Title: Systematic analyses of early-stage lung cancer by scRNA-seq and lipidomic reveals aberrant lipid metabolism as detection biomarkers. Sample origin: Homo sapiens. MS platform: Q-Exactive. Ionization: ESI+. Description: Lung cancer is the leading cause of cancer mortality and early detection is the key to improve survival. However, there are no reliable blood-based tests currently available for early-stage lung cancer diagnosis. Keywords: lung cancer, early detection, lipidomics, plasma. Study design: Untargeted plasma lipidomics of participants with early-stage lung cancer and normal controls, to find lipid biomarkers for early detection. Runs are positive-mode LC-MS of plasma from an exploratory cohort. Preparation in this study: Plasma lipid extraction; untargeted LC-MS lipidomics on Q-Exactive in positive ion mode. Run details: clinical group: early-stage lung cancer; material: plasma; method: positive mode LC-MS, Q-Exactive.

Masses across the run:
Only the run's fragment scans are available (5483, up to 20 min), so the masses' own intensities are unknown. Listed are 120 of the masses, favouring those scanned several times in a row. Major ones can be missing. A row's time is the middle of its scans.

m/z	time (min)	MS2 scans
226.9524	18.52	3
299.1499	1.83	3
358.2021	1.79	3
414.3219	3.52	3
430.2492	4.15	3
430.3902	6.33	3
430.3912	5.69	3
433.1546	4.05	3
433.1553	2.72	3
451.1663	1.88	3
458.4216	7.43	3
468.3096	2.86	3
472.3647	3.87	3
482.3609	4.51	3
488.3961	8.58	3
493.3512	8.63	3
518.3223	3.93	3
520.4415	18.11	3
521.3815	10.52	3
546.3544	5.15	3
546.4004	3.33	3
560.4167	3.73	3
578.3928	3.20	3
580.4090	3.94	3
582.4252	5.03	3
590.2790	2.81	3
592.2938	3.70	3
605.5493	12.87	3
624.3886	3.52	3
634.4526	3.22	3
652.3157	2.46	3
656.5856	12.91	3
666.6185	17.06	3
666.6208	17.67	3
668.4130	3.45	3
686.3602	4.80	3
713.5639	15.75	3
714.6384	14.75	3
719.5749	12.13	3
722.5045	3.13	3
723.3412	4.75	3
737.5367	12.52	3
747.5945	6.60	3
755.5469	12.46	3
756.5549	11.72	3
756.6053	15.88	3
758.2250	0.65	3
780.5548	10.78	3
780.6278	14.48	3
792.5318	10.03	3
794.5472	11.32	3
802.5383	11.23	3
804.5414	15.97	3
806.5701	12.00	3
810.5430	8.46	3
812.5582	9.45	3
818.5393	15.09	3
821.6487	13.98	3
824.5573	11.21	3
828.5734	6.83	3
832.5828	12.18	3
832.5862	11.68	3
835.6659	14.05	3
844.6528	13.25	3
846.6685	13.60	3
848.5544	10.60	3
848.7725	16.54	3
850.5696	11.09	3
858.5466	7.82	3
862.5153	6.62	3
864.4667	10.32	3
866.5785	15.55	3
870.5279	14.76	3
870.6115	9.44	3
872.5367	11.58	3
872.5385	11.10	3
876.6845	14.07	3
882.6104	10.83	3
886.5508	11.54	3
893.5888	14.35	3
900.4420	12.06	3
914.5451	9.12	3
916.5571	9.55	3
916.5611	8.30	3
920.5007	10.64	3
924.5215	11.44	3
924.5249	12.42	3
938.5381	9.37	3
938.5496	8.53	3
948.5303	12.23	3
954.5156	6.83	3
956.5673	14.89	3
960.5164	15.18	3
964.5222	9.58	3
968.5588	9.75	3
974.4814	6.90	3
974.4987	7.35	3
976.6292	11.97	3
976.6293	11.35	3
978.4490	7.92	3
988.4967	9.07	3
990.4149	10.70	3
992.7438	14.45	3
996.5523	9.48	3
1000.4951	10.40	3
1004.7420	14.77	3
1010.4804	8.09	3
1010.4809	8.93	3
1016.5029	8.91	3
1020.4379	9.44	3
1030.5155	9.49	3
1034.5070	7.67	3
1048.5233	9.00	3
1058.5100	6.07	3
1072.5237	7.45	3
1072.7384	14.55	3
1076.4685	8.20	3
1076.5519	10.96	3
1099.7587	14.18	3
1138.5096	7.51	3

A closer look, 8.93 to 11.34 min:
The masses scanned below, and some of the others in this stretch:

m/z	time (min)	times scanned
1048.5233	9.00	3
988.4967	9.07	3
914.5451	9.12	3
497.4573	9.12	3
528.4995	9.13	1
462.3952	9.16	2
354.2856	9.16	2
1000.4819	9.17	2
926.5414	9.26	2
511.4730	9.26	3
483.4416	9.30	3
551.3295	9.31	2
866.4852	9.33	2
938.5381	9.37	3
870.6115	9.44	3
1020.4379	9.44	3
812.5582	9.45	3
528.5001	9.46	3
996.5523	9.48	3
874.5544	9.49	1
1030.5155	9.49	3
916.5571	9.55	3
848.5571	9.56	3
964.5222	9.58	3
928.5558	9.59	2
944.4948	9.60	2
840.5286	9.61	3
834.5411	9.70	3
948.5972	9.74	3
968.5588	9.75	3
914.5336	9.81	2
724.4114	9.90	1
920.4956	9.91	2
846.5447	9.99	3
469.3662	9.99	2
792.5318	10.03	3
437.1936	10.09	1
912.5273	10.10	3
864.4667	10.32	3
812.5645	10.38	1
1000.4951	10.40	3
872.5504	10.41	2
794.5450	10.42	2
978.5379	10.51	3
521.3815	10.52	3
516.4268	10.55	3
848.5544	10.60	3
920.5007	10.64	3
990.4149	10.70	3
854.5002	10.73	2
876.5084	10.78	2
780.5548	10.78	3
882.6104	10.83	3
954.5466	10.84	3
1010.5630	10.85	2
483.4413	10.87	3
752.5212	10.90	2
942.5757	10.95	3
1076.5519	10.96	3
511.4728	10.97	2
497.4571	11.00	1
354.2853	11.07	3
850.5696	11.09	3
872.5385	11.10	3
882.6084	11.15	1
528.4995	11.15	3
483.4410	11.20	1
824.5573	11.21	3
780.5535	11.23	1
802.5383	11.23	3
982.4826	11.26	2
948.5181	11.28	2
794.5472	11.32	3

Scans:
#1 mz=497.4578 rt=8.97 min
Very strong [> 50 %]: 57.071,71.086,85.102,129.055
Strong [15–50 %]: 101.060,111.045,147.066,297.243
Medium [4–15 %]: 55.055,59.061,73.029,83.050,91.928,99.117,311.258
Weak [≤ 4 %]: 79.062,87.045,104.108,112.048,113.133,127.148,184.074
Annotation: Composition C31H61O4+; not identified further. Estimated probability 0.99.
Peak formulas, by exact mass: 297.243: C18H33O3+; 147.066: C6H11O4+; 129.055: C6H9O3+; 111.045: C6H7O2+; 101.060: C5H9O2+; 99.117: C7H15+; 85.102: C6H13+; 83.050: C5H7O+; 73.029: C3H5O2+; 71.086: C5H11+; 57.071: C4H9+; 55.055: C4H7+

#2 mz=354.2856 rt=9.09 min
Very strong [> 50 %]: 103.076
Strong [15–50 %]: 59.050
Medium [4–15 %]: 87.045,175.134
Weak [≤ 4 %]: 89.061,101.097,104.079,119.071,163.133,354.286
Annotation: Likely formula C17H36O6 ([M+NH4]+, ion C17H40NO6+). Estimated probability 0.95.
Peak formulas, by exact mass: 354.286: C17H40NO6+ precursor; 175.134: C9H19O3+; 103.076: C5H11O2+; 87.045: C4H7O2+; 59.050: C3H7O+
Ranked candidates for C17H36O6 [M+NH4]+: CCCCOCCOCCOCOCCOCCOCCCC 0.42; none of these 0.58

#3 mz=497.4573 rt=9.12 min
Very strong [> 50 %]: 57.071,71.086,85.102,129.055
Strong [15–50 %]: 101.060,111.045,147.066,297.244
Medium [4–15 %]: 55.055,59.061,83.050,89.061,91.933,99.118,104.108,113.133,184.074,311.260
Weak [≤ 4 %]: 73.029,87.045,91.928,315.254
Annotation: Composition C31H61O4+; not identified further. Estimated probability 0.99.
Peak formulas, by exact mass: 311.260: C19H35O3+; 297.244: C18H33O3+; 147.066: C6H11O4+; 129.055: C6H9O3+; 113.133: C8H17+; 111.045: C6H7O2+; 101.060: C5H9O2+; 99.118: C7H15+; 85.102: C6H13+; 83.050: C5H7O+; 71.086: C5H11+; 57.071: C4H9+; 55.055: C4H7+

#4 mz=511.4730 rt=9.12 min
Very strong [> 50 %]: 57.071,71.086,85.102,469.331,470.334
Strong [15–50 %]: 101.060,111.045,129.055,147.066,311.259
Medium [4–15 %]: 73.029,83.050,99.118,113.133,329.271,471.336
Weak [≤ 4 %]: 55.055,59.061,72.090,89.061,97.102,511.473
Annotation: Composition C32H63O4+; not identified further. Estimated probability 0.99. Likely class: Fatty Acyls.
Peak formulas, by exact mass: 511.473: C32H63O4+ precursor; 329.271: C19H37O4+; 311.259: C19H35O3+; 147.066: C6H11O4+; 129.055: C6H9O3+; 113.133: C8H17+; 111.045: C6H7O2+; 101.060: C5H9O2+; 99.118: C7H15+; 85.102: C6H13+; 83.050: C5H7O+; 73.029: C3H5O2+; 71.086: C5H11+; 57.071: C4H9+

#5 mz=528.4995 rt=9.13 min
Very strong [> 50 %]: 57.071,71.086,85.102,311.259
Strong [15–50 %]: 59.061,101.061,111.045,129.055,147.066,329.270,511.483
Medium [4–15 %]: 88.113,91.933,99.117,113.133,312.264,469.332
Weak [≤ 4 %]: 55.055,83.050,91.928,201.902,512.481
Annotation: Likely formula C32H62O4 ([M+NH4]+, ion C32H66NO4+). Estimated probability 0.98. Likely class: Fatty Acyls.
Peak formulas, by exact mass: 329.270: C19H37O4+; 147.066: C6H11O4+; 129.055: C6H9O3+; 113.133: C8H17+; 111.045: C6H7O2+; 101.061: C5H9O2+; 99.117: C7H15+; 85.102: C6H13+; 71.086: C5H11+; 57.071: C4H9+
Ranked candidates for C32H62O4 [M+NH4]+: bis(11-methyldodecyl) hexanedioate, CC(C)CCCCCCCCCCOC(=O)CCCCC(=O)OCCCCCCCCCCC(C)C 0.23; ditridecyl hexanedioate, CCCCCCCCCCCCCOC(=O)CCCCC(=O)OCCCCCCCCCCCCC 0.06; bis(3-butylnonyl) hexanedioate, CCCCCCC(CCCC)CCOC(=O)CCCCC(=O)OCCC(CCCC)CCCCCC 0.05; none of these 0.66

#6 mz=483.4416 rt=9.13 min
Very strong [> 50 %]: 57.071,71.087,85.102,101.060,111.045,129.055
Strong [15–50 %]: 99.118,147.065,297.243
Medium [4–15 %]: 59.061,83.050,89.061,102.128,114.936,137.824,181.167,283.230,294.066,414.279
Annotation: Likely formula C30H58O4 ([M+H]+, ion C30H59O4+). Estimated probability 0.98.
Peak formulas, by exact mass: 297.243: C18H33O3+; 283.230: C17H31O3+; 147.065: C6H11O4+; 129.055: C6H9O3+; 111.045: C6H7O2+; 101.060: C5H9O2+; 99.118: C7H15+; 85.102: C6H13+; 83.050: C5H7O+; 71.087: C5H11+; 57.071: C4H9+
Ranked candidates for C30H58O4 [M+H]+: bis(10-methylundecyl) hexanedioate, CC(C)CCCCCCCCCOC(=O)CCCCC(=O)OCCCCCCCCCC(C)C 0.24; didodecyl hexanedioate, CCCCCCCCCCCCOC(=O)CCCCC(=O)OCCCCCCCCCCCC 0.09; bis(2-ethyldecyl) hexanedioate, CCCCCCCCC(CC)COC(=O)CCCCC(=O)OCC(CC)CCCCCCCC 0.05; bis(2-butyloctyl) hexanedioate, CCCCCCC(CCCC)COC(=O)CCCCC(=O)OCC(CCCC)CCCCCC 0.04; none of these 0.58

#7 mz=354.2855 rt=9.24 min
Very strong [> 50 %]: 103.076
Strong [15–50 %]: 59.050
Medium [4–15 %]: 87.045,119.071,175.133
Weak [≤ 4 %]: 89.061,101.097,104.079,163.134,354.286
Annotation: Likely formula C17H36O6 ([M+NH4]+, ion C17H40NO6+). Estimated probability 0.95.
Peak formulas, by exact mass: 354.286: C17H40NO6+ precursor; 175.133: C9H19O3+; 119.071: C5H11O3+; 103.076: C5H11O2+; 87.045: C4H7O2+; 59.050: C3H7O+
Ranked candidates for C17H36O6 [M+NH4]+: CCCCOCCOCCOCOCCOCCOCCCC 0.42; none of these 0.58

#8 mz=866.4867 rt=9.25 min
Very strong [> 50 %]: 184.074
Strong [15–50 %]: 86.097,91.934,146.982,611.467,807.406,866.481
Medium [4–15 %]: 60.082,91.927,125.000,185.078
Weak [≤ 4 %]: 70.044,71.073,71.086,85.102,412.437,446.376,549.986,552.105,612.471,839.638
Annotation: Small ions: 86.097 C5H12N+, 60.082 C3H10N+.

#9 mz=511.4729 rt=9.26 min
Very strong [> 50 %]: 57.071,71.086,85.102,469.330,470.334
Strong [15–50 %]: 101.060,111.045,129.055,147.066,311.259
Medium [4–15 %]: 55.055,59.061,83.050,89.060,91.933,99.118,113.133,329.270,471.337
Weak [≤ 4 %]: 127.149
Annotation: Composition C32H63O4+; not identified further. Estimated probability 0.99.
Peak formulas, by exact mass: 329.270: C19H37O4+; 311.259: C19H35O3+; 147.066: C6H11O4+; 129.055: C6H9O3+; 113.133: C8H17+; 111.045: C6H7O2+; 101.060: C5H9O2+; 99.118: C7H15+; 85.102: C6H13+; 83.050: C5H7O+; 71.086: C5H11+; 57.071: C4H9+; 55.055: C4H7+

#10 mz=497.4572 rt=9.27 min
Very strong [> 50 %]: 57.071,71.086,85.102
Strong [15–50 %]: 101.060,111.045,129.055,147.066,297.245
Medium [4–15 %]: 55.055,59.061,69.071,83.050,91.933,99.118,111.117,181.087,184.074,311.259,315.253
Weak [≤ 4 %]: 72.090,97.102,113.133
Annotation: Composition C31H61O4+; not identified further. Estimated probability 0.99.
Peak formulas, by exact mass: 311.259: C19H35O3+; 297.245: C18H33O3+; 147.066: C6H11O4+; 129.055: C6H9O3+; 111.117: C8H15+; 111.045: C6H7O2+; 101.060: C5H9O2+; 99.118: C7H15+; 85.102: C6H13+; 83.050: C5H7O+; 71.086: C5H11+; 69.071: C5H9+; 57.071: C4H9+; 55.055: C4H7+

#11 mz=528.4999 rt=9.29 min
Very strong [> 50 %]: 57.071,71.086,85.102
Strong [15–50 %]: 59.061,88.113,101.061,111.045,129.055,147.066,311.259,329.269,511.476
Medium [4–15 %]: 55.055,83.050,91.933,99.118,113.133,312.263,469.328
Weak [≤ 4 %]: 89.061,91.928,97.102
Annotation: Likely formula C32H62O4 ([M+NH4]+, ion C32H66NO4+). Estimated probability 0.99.
Peak formulas, by exact mass: 511.476: C32H63O4+; 329.269: C19H37O4+; 147.066: C6H11O4+; 129.055: C6H9O3+; 113.133: C8H17+; 111.045: C6H7O2+; 101.061: C5H9O2+; 99.118: C7H15+; 85.102: C6H13+; 83.050: C5H7O+; 71.086: C5H11+; 57.071: C4H9+; 55.055: C4H7+
Ranked candidates for C32H62O4 [M+NH4]+: bis(11-methyldodecyl) hexanedioate, CC(C)CCCCCCCCCCOC(=O)CCCCC(=O)OCCCCCCCCCCC(C)C 0.23; ditridecyl hexanedioate, CCCCCCCCCCCCCOC(=O)CCCCC(=O)OCCCCCCCCCCCCC 0.06; bis(3-butylnonyl) hexanedioate, CCCCCCC(CCCC)CCOC(=O)CCCCC(=O)OCCC(CCCC)CCCCCC 0.05; none of these 0.66

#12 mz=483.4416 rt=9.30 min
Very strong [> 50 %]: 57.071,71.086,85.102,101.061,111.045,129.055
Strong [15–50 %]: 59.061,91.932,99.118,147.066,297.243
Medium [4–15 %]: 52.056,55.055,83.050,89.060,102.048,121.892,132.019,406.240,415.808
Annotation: Likely formula C30H58O4 ([M+H]+, ion C30H59O4+). Estimated probability 0.98. Likely class: Fatty Acyls.
Peak formulas, by exact mass: 297.243: C18H33O3+; 147.066: C6H11O4+; 129.055: C6H9O3+; 111.045: C6H7O2+; 101.061: C5H9O2+; 99.118: C7H15+; 85.102: C6H13+; 83.050: C5H7O+; 71.086: C5H11+; 57.071: C4H9+; 55.055: C4H7+
Ranked candidates for C30H58O4 [M+H]+: bis(10-methylundecyl) hexanedioate, CC(C)CCCCCCCCCOC(=O)CCCCC(=O)OCCCCCCCCCC(C)C 0.24; didodecyl hexanedioate, CCCCCCCCCCCCOC(=O)CCCCC(=O)OCCCCCCCCCCCC 0.09; bis(2-ethyldecyl) hexanedioate, CCCCCCCCC(CC)COC(=O)CCCCC(=O)OCC(CC)CCCCCCCC 0.05; bis(2-butyloctyl) hexanedioate, CCCCCCC(CCCC)COC(=O)CCCCC(=O)OCC(CCCC)CCCCCC 0.04; none of these 0.58

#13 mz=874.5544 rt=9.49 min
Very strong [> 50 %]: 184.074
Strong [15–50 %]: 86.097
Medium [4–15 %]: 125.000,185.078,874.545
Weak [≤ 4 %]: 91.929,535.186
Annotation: Best ion formula, uncertain: C47H82NNaO10P+. Another ion of the same compound would help confirm this. Estimated probability 0.53.
Peak formulas, by exact mass: 86.097: C5H12N+

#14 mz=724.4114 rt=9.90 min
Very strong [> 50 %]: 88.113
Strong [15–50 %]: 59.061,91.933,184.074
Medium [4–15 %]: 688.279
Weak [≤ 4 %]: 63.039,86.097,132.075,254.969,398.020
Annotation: Small ions: 88.113 C5H14N+, 59.061 C2H7N2+.

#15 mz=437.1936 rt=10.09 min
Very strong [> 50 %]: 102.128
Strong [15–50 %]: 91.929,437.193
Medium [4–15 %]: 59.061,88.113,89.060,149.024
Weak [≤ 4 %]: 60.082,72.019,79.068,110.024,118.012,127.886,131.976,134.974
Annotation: Small ions: 102.128 C6H16N+, 88.113 C5H14N+.

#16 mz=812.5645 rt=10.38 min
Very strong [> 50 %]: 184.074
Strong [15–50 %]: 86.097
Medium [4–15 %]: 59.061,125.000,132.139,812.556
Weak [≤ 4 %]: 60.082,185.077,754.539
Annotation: Small ions: 132.139 C7H18NO+, 86.097 C5H12N+.

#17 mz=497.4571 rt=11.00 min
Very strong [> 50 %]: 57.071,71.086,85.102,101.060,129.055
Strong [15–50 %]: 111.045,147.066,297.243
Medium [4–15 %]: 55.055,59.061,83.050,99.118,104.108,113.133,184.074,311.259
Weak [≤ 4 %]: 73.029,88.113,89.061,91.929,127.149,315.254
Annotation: Composition C31H61O4+; not identified further. Estimated probability 0.99. Likely class: Fatty Acyls.
Peak formulas, by exact mass: 311.259: C19H35O3+; 297.243: C18H33O3+; 147.066: C6H11O4+; 129.055: C6H9O3+; 113.133: C8H17+; 111.045: C6H7O2+; 101.060: C5H9O2+; 99.118: C7H15+; 85.102: C6H13+; 83.050: C5H7O+; 71.086: C5H11+; 57.071: C4H9+; 55.055: C4H7+

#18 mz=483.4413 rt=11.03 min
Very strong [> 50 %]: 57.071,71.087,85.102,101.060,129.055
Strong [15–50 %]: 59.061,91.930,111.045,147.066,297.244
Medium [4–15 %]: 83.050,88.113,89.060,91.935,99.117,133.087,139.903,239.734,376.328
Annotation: Likely formula C30H58O4 ([M+H]+, ion C30H59O4+). Estimated probability 0.98.
Peak formulas, by exact mass: 297.244: C18H33O3+; 147.066: C6H11O4+; 129.055: C6H9O3+; 111.045: C6H7O2+; 101.060: C5H9O2+; 99.117: C7H15+; 85.102: C6H13+; 83.050: C5H7O+; 71.087: C5H11+; 57.071: C4H9+
Ranked candidates for C30H58O4 [M+H]+: bis(10-methylundecyl) hexanedioate, CC(C)CCCCCCCCCOC(=O)CCCCC(=O)OCCCCCCCCCC(C)C 0.24; didodecyl hexanedioate, CCCCCCCCCCCCOC(=O)CCCCC(=O)OCCCCCCCCCCCC 0.09; bis(2-ethyldecyl) hexanedioate, CCCCCCCCC(CC)COC(=O)CCCCC(=O)OCC(CC)CCCCCCCC 0.05; bis(2-butyloctyl) hexanedioate, CCCCCCC(CCCC)COC(=O)CCCCC(=O)OCC(CCCC)CCCCCC 0.04; none of these 0.58

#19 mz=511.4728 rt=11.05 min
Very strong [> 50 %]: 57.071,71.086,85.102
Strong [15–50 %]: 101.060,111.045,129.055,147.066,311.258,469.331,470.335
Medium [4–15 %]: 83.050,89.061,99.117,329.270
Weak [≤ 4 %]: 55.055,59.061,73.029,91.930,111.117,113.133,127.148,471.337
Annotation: Composition C32H63O4+; not identified further. Estimated probability 0.99. Likely class: Fatty Acyls.
Peak formulas, by exact mass: 329.270: C19H37O4+; 311.258: C19H35O3+; 147.066: C6H11O4+; 129.055: C6H9O3+; 111.045: C6H7O2+; 101.060: C5H9O2+; 99.117: C7H15+; 85.102: C6H13+; 83.050: C5H7O+; 71.086: C5H11+; 57.071: C4H9+

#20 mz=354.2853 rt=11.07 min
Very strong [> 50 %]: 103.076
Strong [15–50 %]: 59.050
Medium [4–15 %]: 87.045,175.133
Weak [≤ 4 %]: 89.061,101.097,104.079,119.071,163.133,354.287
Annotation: Likely formula C17H36O6 ([M+NH4]+, ion C17H40NO6+). Estimated probability 0.95. Likely class: Organooxygen compounds.
Peak formulas, by exact mass: 354.287: C17H40NO6+ precursor; 175.133: C9H19O3+; 103.076: C5H11O2+; 87.045: C4H7O2+; 59.050: C3H7O+
Ranked candidates for C17H36O6 [M+NH4]+: CCCCOCCOCCOCOCCOCCOCCCC 0.42; none of these 0.58

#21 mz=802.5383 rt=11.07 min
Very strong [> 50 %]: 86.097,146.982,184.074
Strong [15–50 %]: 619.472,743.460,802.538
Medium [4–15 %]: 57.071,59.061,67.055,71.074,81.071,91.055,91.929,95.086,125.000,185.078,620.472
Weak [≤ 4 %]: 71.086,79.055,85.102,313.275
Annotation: Composition C44H78NNaO8P+; not identified further. Estimated probability 0.97.
Peak formulas, by exact mass: 802.538: C44H78NNaO8P+ precursor; 146.982: C2H5NaO4P+; 95.086: C7H11+; 91.055: C7H7+; 86.097: C5H12N+; 81.071: C6H9+; 67.055: C5H7+; 57.071: C4H9+

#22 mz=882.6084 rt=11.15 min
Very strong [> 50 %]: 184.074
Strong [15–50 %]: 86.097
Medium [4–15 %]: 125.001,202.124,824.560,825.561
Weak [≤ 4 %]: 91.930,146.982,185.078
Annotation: Likely formula C52H84NO8P ([M+H]+, ion C52H85NO8P+). Estimated probability 0.97.
Peak formulas, by exact mass: 824.560: C49H79NO7P+; 202.124: C13H16NO+; 125.001: C2H6O4P+; 86.097: C5H12N+

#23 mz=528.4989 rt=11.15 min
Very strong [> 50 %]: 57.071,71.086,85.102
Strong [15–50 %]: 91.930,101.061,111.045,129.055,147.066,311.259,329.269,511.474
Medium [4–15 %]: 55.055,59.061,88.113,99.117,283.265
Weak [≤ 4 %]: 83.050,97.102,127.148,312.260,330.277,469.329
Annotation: Composition C32H66NO4+; not identified further. Estimated probability 1.00. Likely class: Fatty Acyls.
Peak formulas, by exact mass: 511.474: C32H63O4+; 329.269: C19H37O4+; 283.265: C18H35O2+; 147.066: C6H11O4+; 129.055: C6H9O3+; 111.045: C6H7O2+; 101.061: C5H9O2+; 99.117: C7H15+; 85.102: C6H13+; 71.086: C5H11+; 57.071: C4H9+; 55.055: C4H7+

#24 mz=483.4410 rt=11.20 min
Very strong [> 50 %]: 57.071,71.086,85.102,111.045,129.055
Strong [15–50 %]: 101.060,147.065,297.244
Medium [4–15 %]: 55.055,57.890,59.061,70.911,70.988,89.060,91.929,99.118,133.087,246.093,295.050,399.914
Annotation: Likely formula C30H58O4 ([M+H]+, ion C30H59O4+). Estimated probability 0.98. Likely class: Fatty Acyls.
Peak formulas, by exact mass: 297.244: C18H33O3+; 147.065: C6H11O4+; 129.055: C6H9O3+; 111.045: C6H7O2+; 101.060: C5H9O2+; 99.118: C7H15+; 85.102: C6H13+; 71.086: C5H11+; 57.071: C4H9+; 55.055: C4H7+
Ranked candidates for C30H58O4 [M+H]+: bis(10-methylundecyl) hexanedioate, CC(C)CCCCCCCCCOC(=O)CCCCC(=O)OCCCCCCCCCC(C)C 0.24; didodecyl hexanedioate, CCCCCCCCCCCCOC(=O)CCCCC(=O)OCCCCCCCCCCCC 0.09; bis(2-ethyldecyl) hexanedioate, CCCCCCCCC(CC)COC(=O)CCCCC(=O)OCC(CC)CCCCCCCC 0.05; bis(2-butyloctyl) hexanedioate, CCCCCCC(CCCC)COC(=O)CCCCC(=O)OCC(CCCC)CCCCCC 0.04; none of these 0.58

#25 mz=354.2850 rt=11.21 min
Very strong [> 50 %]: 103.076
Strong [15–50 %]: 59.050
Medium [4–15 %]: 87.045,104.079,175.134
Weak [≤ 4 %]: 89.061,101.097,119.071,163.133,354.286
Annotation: Likely formula C17H36O6 ([M+NH4]+, ion C17H40NO6+). Estimated probability 0.95.
Peak formulas, by exact mass: 354.286: C17H40NO6+ precursor; 175.134: C9H19O3+; 103.076: C5H11O2+; 87.045: C4H7O2+; 59.050: C3H7O+
Ranked candidates for C17H36O6 [M+NH4]+: CCCCOCCOCCOCOCCOCCOCCCC 0.42; none of these 0.58

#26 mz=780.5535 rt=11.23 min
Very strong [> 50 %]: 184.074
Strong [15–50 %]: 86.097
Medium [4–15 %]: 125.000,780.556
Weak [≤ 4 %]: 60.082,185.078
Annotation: Lipid: PC 36:5 (C44H78NO8P, [M+H]+). Only the total of carbons and double bonds is known.
Peak formulas, by exact mass: 780.556: C44H79NO8P+ precursor; 125.000: C2H6O4P+; 86.097: C5H12N+

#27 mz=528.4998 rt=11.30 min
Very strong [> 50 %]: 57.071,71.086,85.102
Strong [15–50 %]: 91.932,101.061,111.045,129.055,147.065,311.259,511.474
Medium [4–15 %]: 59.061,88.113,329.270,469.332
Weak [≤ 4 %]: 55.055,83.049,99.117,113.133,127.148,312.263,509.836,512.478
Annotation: Composition C32H66NO4+; not identified further. Estimated probability 1.00.
Peak formulas, by exact mass: 511.474: C32H63O4+; 329.270: C19H37O4+; 147.065: C6H11O4+; 129.055: C6H9O3+; 111.045: C6H7O2+; 101.061: C5H9O2+; 85.102: C6H13+; 71.086: C5H11+; 57.071: C4H9+

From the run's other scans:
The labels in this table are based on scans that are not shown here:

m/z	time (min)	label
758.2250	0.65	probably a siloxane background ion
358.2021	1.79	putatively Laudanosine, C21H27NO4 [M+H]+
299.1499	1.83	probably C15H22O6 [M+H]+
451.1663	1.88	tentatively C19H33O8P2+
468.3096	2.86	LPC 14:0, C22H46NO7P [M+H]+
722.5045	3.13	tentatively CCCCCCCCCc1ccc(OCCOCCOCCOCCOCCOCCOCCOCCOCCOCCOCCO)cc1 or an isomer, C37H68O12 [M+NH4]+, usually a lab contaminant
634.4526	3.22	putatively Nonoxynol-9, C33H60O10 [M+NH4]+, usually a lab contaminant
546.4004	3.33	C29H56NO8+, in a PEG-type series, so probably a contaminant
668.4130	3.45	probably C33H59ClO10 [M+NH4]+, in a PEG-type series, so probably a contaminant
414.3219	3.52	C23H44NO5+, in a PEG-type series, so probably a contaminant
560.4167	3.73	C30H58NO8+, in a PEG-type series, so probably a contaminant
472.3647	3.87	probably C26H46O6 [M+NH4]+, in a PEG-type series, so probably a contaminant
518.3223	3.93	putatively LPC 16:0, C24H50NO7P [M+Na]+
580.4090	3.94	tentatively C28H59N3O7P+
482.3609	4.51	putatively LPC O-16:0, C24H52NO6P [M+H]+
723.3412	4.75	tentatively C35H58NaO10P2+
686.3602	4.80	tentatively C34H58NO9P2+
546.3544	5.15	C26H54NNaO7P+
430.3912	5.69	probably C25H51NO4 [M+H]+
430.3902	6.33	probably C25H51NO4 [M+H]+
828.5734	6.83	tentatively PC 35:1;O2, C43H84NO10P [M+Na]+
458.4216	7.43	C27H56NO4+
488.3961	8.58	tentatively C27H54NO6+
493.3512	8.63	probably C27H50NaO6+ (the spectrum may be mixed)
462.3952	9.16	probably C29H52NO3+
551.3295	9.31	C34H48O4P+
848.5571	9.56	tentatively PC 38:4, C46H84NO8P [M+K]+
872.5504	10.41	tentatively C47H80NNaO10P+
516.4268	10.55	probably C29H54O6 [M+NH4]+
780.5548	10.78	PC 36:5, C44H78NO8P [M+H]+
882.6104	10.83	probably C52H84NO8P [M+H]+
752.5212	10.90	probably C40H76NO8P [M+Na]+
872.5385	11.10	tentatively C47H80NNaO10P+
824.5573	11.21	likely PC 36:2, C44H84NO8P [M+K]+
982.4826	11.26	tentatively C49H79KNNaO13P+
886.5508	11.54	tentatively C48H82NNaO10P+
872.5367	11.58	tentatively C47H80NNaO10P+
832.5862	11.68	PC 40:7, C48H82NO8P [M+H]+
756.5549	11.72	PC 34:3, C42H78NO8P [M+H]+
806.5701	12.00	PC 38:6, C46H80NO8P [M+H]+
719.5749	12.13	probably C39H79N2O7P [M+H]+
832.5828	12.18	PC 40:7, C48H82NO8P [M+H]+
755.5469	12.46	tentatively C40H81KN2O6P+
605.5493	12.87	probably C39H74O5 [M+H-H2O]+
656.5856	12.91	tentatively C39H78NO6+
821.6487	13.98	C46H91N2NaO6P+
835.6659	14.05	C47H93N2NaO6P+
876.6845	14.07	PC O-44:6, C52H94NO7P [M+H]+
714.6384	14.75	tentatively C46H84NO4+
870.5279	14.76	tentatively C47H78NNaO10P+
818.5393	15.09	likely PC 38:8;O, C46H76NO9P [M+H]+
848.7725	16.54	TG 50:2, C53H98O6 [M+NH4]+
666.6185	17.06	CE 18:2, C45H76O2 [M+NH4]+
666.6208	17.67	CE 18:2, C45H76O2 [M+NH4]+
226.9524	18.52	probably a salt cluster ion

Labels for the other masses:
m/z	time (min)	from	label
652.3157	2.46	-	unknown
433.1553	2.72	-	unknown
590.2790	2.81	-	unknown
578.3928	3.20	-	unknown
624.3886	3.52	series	probably an ethoxylated polymer, in a series with steps of C2H4O
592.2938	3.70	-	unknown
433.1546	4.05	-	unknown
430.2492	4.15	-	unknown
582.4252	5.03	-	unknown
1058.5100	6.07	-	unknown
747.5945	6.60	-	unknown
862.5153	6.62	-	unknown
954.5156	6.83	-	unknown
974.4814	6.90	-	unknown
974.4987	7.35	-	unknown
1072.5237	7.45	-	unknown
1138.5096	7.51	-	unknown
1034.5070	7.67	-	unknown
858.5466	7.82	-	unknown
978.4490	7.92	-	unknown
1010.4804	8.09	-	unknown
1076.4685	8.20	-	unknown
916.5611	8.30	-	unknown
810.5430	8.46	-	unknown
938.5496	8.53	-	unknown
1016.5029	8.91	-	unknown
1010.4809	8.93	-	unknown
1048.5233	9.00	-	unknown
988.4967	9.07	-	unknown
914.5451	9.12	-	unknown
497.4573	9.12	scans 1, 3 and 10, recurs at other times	C31H61O4+ (perhaps background, or a peak's tail)
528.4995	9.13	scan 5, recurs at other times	probably C32H62O4 [M+NH4]+ (perhaps background, or a peak's tail)
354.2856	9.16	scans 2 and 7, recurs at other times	probably C17H36O6 [M+NH4]+ (perhaps background, or a peak's tail)
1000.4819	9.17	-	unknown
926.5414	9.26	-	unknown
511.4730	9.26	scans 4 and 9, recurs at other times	C32H63O4+ (perhaps background, or a peak's tail)
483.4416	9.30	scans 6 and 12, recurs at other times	probably C30H58O4 [M+H]+ (perhaps background, or a peak's tail)
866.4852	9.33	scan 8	unknown
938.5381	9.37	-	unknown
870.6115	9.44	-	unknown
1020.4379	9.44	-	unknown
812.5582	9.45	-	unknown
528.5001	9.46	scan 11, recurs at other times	probably C32H62O4 [M+NH4]+ (perhaps background, or a peak's tail)
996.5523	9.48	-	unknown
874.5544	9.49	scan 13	tentatively C47H82NNaO10P+
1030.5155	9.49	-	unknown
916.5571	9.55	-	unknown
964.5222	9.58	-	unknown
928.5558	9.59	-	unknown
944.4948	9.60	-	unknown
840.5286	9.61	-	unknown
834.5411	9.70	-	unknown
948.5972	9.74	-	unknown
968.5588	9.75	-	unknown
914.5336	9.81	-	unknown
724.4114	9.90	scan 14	unknown
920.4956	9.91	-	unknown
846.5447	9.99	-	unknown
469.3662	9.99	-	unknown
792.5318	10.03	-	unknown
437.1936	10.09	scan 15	unknown
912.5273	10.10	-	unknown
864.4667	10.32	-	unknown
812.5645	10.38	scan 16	unknown
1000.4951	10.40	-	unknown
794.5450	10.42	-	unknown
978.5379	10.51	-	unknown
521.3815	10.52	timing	probably [M+Na]+ of the molecule that gives 516.4268 (C29H54O6)
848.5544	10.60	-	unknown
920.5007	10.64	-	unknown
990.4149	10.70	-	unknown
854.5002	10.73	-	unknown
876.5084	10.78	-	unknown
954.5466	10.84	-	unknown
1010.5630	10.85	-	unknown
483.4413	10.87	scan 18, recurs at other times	probably C30H58O4 [M+H]+ (perhaps background, or a peak's tail)
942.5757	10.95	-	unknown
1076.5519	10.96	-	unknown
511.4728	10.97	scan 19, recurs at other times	C32H63O4+ (perhaps background, or a peak's tail)
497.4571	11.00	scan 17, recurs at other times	C31H61O4+ (perhaps background, or a peak's tail)
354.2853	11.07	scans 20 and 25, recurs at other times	probably C17H36O6 [M+NH4]+ (perhaps background, or a peak's tail)
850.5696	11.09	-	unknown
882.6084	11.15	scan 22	probably C52H84NO8P [M+H]+
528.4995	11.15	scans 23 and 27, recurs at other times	C32H66NO4+ (perhaps background, or a peak's tail)
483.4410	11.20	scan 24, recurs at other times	probably C30H58O4 [M+H]+ (perhaps background, or a peak's tail)
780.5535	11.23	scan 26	PC 36:5, C44H78NO8P [M+H]+
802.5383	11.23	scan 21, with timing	probably [M+Na]+ of the molecule that gives 780.5535 (PC 36:5)
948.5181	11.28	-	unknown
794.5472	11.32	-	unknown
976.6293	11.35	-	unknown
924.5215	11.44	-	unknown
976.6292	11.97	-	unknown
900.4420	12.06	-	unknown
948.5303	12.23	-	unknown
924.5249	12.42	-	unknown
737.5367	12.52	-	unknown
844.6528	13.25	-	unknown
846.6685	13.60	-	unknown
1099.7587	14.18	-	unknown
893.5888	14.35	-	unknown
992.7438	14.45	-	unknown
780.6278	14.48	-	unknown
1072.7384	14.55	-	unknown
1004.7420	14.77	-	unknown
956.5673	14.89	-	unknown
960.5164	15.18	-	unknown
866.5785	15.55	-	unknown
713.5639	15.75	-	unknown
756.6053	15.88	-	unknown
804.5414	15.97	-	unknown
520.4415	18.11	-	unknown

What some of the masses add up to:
- At 10.55 min, 2 masses probably come from one molecule, C29H54O6: 516.4268 [M+NH4]+ and 521.3815 [M+Na]+.
- At 11.23 min, 2 masses probably come from one molecule, PC 36:5 (C44H78NO8P): 780.5535 [M+H]+ and 802.5383 [M+Na]+.